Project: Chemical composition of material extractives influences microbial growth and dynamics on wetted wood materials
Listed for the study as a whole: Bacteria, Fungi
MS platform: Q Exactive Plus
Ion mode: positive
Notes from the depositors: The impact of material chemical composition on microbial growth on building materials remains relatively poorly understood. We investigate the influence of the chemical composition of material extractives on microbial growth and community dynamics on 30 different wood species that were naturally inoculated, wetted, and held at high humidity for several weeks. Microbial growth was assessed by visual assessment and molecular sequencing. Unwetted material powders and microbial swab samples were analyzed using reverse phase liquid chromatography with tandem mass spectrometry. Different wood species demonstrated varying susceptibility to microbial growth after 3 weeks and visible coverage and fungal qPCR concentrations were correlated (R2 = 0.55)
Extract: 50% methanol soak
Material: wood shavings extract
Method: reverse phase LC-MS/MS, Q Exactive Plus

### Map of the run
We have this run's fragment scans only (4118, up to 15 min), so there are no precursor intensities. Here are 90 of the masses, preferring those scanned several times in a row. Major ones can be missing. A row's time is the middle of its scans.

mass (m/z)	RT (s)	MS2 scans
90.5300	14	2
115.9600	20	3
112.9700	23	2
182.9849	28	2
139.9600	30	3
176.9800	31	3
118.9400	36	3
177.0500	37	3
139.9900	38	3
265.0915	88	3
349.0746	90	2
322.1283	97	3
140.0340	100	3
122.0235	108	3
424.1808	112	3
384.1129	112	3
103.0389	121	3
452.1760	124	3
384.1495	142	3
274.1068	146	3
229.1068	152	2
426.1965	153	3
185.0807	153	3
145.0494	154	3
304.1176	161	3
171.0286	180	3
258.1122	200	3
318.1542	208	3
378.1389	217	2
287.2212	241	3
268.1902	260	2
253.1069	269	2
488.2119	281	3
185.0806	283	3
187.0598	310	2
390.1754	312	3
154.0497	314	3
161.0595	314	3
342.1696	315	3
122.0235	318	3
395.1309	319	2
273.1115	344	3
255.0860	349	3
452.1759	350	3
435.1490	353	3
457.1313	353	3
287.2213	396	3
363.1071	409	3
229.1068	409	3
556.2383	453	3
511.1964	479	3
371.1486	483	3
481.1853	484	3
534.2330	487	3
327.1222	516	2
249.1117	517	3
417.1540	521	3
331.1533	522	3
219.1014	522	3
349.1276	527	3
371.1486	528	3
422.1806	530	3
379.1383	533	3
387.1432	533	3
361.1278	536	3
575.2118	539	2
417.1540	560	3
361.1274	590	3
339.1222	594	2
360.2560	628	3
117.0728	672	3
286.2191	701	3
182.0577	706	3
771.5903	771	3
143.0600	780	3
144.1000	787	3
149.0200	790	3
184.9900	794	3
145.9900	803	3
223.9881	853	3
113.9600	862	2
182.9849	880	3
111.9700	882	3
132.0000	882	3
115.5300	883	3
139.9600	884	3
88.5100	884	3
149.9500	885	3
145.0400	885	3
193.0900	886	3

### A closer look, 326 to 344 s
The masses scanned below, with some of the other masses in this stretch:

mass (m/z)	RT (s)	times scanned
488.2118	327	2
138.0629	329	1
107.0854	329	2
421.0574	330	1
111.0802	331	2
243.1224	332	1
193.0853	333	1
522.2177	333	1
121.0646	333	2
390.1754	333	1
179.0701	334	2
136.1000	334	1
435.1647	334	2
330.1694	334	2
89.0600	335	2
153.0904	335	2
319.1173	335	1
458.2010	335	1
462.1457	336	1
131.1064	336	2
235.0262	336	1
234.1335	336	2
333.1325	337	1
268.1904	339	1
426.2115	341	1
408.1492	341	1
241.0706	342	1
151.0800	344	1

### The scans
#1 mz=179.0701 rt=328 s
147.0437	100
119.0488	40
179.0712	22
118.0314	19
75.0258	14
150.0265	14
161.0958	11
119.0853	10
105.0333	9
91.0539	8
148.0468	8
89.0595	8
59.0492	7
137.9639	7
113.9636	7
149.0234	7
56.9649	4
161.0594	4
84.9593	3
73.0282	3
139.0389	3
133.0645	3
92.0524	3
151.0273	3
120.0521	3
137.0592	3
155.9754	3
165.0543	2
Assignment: Likely formula C10H10O3 ([M+H]+, ion C10H11O3+). (p = 0.85).
Annotated peaks:
m/z 59.0492 C3H7O+ (loss of C7H4O2)
m/z 91.0539 C7H7+ (loss of C3H4O3)
m/z 105.0333 C7H5O+ (loss of C3H6O2)
m/z 119.0488 C8H7O+ (loss of C2H4O2)
m/z 147.0437 C9H7O2+ (loss of CH4O)
m/z 149.0234 C8H5O3+ (loss of C2H6)
m/z 179.0712 precursor

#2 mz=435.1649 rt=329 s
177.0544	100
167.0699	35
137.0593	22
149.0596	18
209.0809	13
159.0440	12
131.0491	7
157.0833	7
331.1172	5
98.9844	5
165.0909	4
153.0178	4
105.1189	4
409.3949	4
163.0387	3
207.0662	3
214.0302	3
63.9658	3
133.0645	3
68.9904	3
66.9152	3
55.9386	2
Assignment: Ion formula probably C22H27O9+. This scan alone may not settle the call. (p = 0.80).
Annotated peaks:
m/z 131.0491 C9H7O+
m/z 137.0593 C8H9O2+
m/z 149.0596 C9H9O2+
m/z 159.0440 C10H7O2+
m/z 165.0909 C10H13O2+
m/z 167.0699 C9H11O3+
m/z 177.0544 C10H9O3+
m/z 209.0809 C11H13O4+
m/z 331.1172 C18H19O6+ (loss of C4H8O3)
Possible structures for C22H26O9 [M+H]+ (probability):
Ciwujiatone, COc1cc(C(=O)C2COC(c3cc(OC)c(O)c(OC)c3)C2CO)cc(OC)c1O, p=15%
COCOc1cc(O)c(C(=O)C=Cc2ccc(OC)c(OCOC)c2)c(OCOC)c1, p=7%
none of these, p=78%

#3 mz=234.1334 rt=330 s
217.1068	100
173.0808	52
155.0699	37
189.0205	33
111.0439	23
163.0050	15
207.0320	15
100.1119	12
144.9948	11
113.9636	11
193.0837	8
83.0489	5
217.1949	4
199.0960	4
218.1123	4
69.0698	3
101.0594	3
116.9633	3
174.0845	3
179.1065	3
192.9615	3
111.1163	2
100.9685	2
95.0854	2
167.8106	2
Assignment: The ion is C10H20NO5+. (p = 1.00).
Annotated peaks:
m/z 83.0489 C5H7O+ (loss of C5H13NO4)
m/z 111.0439 C6H7O2+
m/z 155.0699 C8H11O3+
m/z 173.0808 C8H13O4+ (loss of C2H7NO)
m/z 217.1068 C10H17O5+ (loss of NH3)

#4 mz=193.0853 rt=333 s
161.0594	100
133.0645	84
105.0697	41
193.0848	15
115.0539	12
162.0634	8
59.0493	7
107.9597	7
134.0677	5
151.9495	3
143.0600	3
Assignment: The ion is C11H13O3+. (p = 1.00).
Annotated peaks:
m/z 59.0493 C3H7O+ (loss of C8H6O2)
m/z 105.0697 C8H9+ (loss of C3H4O3)
m/z 115.0539 C9H7+ (loss of C2H6O3)
m/z 133.0645 C9H9O+ (loss of C2H4O2)
m/z 161.0594 C10H9O2+ (loss of CH4O)
m/z 193.0848 precursor

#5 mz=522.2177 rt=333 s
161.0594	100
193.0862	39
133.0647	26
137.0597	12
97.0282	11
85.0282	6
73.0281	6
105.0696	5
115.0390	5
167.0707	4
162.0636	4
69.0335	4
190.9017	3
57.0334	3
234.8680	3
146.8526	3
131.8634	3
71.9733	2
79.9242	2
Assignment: Likely formula C22H32O13 ([M+NH4]+, ion C22H36NO13+). (p = 0.96). Likely class: Organooxygen compounds.
Annotated peaks:
m/z 73.0281 C3H5O2+
m/z 85.0282 C4H5O2+
m/z 97.0282 C5H5O2+
m/z 105.0696 C8H9+
m/z 115.0390 C5H7O3+
m/z 133.0647 C9H9O+
m/z 137.0597 C8H9O2+
m/z 161.0594 C10H9O2+
m/z 167.0707 C9H11O3+
m/z 193.0862 C11H13O3+
Possible structures for C22H32O13 [M+NH4]+ (probability):
Tinosinen, COc1cc(C=CCO)cc(OC)c1OC1OC(CO)C(O)C(OC2OCC(O)(CO)C2O)C1O, p=28%
COc1cc(C=CCO)cc(OC)c1OC1OC(CO)C(O)C(O)C1OC1OCC(O)(CO)C1O, p=19%
COc1cc(C=CCO)cc(OC2OC(CO)C(O)C(O)C2OC2OCC(O)(CO)C2O)c1OC, p=5%
COc1cc(C=CCO)cc(OC)c1OC1OCC(O)(COC2OC(CO)C(O)C(O)C2O)C1O, p=5%
COc1cc(C=CCO)cc(OC)c1OC1OC(COC2OCC(O)(CO)C2O)C(O)C(O)C1O, p=5%
none of these, p=38%

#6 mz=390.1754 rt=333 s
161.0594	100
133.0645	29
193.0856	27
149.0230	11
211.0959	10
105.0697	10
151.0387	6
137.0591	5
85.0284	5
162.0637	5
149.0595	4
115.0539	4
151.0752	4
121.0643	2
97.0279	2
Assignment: [M+NH4]+, C17H24O9, COc1cc(C=CCO)cc(OC)c1OC1OC(CO)C(O)C(O)C1O, Syringin [level 2] A positional isomer or stereoisomer could give the same spectrum.
Annotated peaks:
m/z 85.0284 C4H5O2+
m/z 97.0279 C5H5O2+
m/z 105.0697 C8H9+
m/z 115.0539 C9H7+
m/z 133.0645 C9H9O+
m/z 149.0595 C9H9O2+
m/z 151.0752 C9H11O2+
m/z 161.0594 C10H9O2+
m/z 193.0856 C11H13O3+ (loss of C6H15NO6)
m/z 211.0959 C11H15O4+ (loss of C6H13NO5)

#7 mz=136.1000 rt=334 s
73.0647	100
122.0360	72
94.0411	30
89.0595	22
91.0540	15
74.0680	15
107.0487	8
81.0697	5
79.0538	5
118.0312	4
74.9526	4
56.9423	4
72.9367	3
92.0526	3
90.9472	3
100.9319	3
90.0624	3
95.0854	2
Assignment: Small ions: 91.0540 C7H7+, 81.0697 C6H9+. Commonly read as 91.0540 (benzyl or tropylium), though other structures fit.

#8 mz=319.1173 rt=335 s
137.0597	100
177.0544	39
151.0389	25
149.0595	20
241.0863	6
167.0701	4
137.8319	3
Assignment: Likely formula C17H18O6 ([M+H]+, ion C17H19O6+). (p = 0.97).
Annotated peaks:
m/z 137.0597 C8H9O2+ (loss of C9H10O4)
m/z 149.0595 C9H9O2+ (loss of C8H10O4)
m/z 151.0389 C8H7O3+ (loss of C9H12O3)
m/z 177.0544 C10H9O3+ (loss of C7H10O3)
m/z 241.0863 C15H13O3+ (loss of C2H6O3)

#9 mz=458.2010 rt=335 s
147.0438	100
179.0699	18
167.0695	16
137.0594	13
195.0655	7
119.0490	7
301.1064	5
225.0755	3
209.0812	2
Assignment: Tentatively COc1cc(C(O)C(CO)Oc2c(OC)cc(C(O)C(O)CO)cc2OC)ccc1O or a related isomer (C21H28O10, [M+NH4]+). (p = 0.51).
Annotated peaks:
m/z 119.0490 C8H7O+
m/z 137.0594 C8H9O2+
m/z 147.0438 C9H7O2+
m/z 167.0695 C9H11O3+
m/z 179.0699 C10H11O3+
m/z 195.0655 C10H11O4+
Possible structures for C21H28O10 [M+NH4]+ (probability):
COc1cc(C(O)C(CO)Oc2c(OC)cc(C(O)C(O)CO)cc2OC)ccc1O, p=31%
none of these, p=69%

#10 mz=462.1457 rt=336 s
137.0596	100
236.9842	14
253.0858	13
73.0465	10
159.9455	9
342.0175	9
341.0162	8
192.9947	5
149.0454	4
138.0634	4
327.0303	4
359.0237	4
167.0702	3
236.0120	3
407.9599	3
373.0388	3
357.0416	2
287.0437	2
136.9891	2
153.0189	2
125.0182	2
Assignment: Likely siloxane background ion. (p = 0.95)

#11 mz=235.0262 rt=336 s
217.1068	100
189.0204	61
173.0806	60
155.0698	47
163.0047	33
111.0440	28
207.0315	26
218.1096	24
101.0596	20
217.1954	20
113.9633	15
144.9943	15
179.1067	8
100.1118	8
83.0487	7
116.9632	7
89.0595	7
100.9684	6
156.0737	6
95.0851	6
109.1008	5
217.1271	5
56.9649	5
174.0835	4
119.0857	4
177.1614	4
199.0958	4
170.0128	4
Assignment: Mass differences fit CO to 207.0315, CH2O2 to 189.0204, SO3 to 155.0698. Small ions: 155.0698 C8H11O3+, 111.0440 C6H7O2+, 101.0596 C5H9O2+, 95.0851 C7H11+, 89.0595 C4H9O2+, 83.0487 C5H7O+.

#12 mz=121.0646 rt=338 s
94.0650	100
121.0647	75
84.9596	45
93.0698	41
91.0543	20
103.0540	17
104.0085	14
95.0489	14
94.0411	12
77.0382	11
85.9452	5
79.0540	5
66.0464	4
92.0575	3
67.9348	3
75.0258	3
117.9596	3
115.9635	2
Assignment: The ion is C8H9O+.

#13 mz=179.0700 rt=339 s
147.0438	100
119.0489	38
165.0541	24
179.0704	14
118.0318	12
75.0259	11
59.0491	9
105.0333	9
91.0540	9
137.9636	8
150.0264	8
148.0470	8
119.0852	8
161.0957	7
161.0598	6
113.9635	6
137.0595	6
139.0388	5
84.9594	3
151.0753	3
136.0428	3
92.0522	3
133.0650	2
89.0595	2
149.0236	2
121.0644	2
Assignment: The ion is C10H11O3+. (p = 1.00).
Annotated peaks:
m/z 59.0491 C3H7O+ (loss of C7H4O2)
m/z 91.0540 C7H7+ (loss of C3H4O3)
m/z 105.0333 C7H5O+ (loss of C3H6O2)
m/z 119.0489 C8H7O+ (loss of C2H4O2)
m/z 137.0595 C8H9O2+ (loss of C2H2O)
m/z 139.0388 C7H7O3+ (loss of C3H4)
m/z 147.0438 C9H7O2+ (loss of CH4O)
m/z 161.0598 C10H9O2+ (loss of H2O)
m/z 165.0541 C9H9O3+ (loss of CH2)
m/z 179.0704 precursor

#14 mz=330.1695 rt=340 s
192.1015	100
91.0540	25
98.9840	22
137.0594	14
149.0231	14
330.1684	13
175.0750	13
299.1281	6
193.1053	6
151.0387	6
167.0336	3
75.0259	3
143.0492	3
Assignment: C19H23NO4, [M+H]+: Reticuline or an isomer (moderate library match). COc1ccc(CC2c3cc(O)c(OC)cc3CCN2C)cc1O.
Annotated peaks:
m/z 137.0594 C8H9O2+ (loss of C11H15NO2)
m/z 143.0492 C10H7O+ (loss of C9H17NO3)
m/z 175.0750 C11H11O2+ (loss of C8H13NO2)
m/z 192.1015 C11H14NO2+ (loss of C8H10O2)
m/z 299.1281 C18H19O4+ (loss of CH5N)
m/z 330.1684 precursor

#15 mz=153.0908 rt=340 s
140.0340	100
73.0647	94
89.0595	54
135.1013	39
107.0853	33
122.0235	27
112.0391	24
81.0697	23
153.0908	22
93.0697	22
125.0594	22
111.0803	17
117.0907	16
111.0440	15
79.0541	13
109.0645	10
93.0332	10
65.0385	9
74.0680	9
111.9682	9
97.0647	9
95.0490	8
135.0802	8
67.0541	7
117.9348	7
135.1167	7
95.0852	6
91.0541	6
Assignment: The ion is C9H13O2+. (p = 0.99).
Annotated peaks:
m/z 65.0385 C5H5+ (loss of C4H8O2)
m/z 67.0541 C5H7+ (loss of C4H6O2)
m/z 73.0647 C4H9O+ (loss of C5H4O)
m/z 79.0541 C6H7+ (loss of C3H6O2)
m/z 81.0697 C6H9+ (loss of C3H4O2)
m/z 91.0541 C7H7+ (loss of C2H6O2)
m/z 93.0332 C6H5O+ (loss of C3H8O)
m/z 93.0697 C7H9+ (loss of C2H4O2)
m/z 95.0490 C6H7O+ (loss of C3H6O)
m/z 95.0852 C7H11+ (loss of C2H2O2)
m/z 97.0647 C6H9O+ (loss of C3H4O)
m/z 107.0853 C8H11+ (loss of CH2O2)
m/z 109.0645 C7H9O+ (loss of C2H4O)
m/z 111.0440 C6H7O2+ (loss of C3H6)
m/z 111.0803 C7H11O+ (loss of C2H2O)
m/z 125.0594 C7H9O2+ (loss of C2H4)
m/z 135.0802 C9H11O+ (loss of H2O)
m/z 153.0908 precursor

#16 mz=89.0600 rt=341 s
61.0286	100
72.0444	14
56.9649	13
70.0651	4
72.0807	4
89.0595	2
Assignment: Tentatively Ethyl acetate, CCOC(C)=O or a related isomer (C4H8O2, [M+H]+). (p = 0.51).
Annotated peaks:
m/z 61.0286 C2H5O2+ (loss of C2H4)
m/z 89.0595 precursor
Possible structures for C4H8O2 [M+H]+ (probability):
Ethyl acetate, CCOC(C)=O, p=42%
none of these, p=58%

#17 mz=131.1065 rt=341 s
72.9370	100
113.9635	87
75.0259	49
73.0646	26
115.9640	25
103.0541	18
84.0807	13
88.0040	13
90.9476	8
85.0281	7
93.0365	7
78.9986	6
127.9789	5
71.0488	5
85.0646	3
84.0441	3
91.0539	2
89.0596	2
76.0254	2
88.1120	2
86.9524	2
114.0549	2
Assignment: Small ions: 84.0807 C5H10N+, 73.0646 C4H9O+.

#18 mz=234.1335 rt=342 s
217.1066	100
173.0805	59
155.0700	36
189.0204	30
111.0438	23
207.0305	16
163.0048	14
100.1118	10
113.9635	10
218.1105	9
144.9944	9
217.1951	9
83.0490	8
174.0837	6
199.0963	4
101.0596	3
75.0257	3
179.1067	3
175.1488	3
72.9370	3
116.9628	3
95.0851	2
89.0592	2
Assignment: [M+NH4]+ of C10H16O5, probably Lactone G (AA-DEG), O=C1CCCCC(=O)OCCOCCO1. (p = 0.81).
Annotated peaks:
m/z 83.0490 C5H7O+ (loss of C5H13NO4)
m/z 111.0438 C6H7O2+
m/z 155.0700 C8H11O3+
m/z 173.0805 C8H13O4+ (loss of C2H7NO)
m/z 217.1066 C10H17O5+ (loss of NH3)
Possible structures for C10H16O5 [M+NH4]+ (probability):
Lactone G (AA-DEG), O=C1CCCCC(=O)OCCOCCO1, p=81%
none of these, p=19%

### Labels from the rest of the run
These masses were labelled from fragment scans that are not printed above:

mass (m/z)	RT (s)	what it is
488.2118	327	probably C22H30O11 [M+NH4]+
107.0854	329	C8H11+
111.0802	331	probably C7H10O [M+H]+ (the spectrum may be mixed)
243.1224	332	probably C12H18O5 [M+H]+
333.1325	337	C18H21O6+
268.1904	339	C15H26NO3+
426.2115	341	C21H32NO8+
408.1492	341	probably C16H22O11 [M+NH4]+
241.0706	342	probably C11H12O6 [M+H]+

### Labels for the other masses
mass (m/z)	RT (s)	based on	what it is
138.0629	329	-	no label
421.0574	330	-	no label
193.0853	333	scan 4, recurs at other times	C11H13O3+ (perhaps background, or a peak's tail)
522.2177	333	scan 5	probably C22H32O13 [M+NH4]+
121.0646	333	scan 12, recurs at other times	probably C8H9O+ (perhaps background, or a peak's tail)
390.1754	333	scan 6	putatively Syringin or an isomer, C17H24O9 [M+NH4]+
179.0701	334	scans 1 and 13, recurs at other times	probably C10H10O3 [M+H]+ (perhaps background, or a peak's tail)
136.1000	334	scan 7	no label
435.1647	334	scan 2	tentatively C22H27O9+
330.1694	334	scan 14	tentatively Reticuline or an isomer, C19H23NO4 [M+H]+
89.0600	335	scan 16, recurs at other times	tentatively Ethyl acetate or an isomer, C4H8O2 [M+H]+, usually a lab contaminant (perhaps background, or a peak's tail)
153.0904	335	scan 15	C9H13O2+
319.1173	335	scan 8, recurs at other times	probably C17H18O6 [M+H]+ (perhaps background, or a peak's tail)
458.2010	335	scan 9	tentatively COc1cc(C(O)C(CO)Oc2c(OC)cc(C(O)C(O)CO)cc2OC)ccc1O or an isomer, C21H28O10 [M+NH4]+
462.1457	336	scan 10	probably a siloxane background ion
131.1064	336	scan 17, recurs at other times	no label (perhaps background, or a peak's tail)
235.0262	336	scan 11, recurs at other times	no label (perhaps background, or a peak's tail)
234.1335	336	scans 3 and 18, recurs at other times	likely Lactone G (AA-DEG), C10H16O5 [M+NH4]+, usually a lab contaminant (perhaps background, or a peak's tail)
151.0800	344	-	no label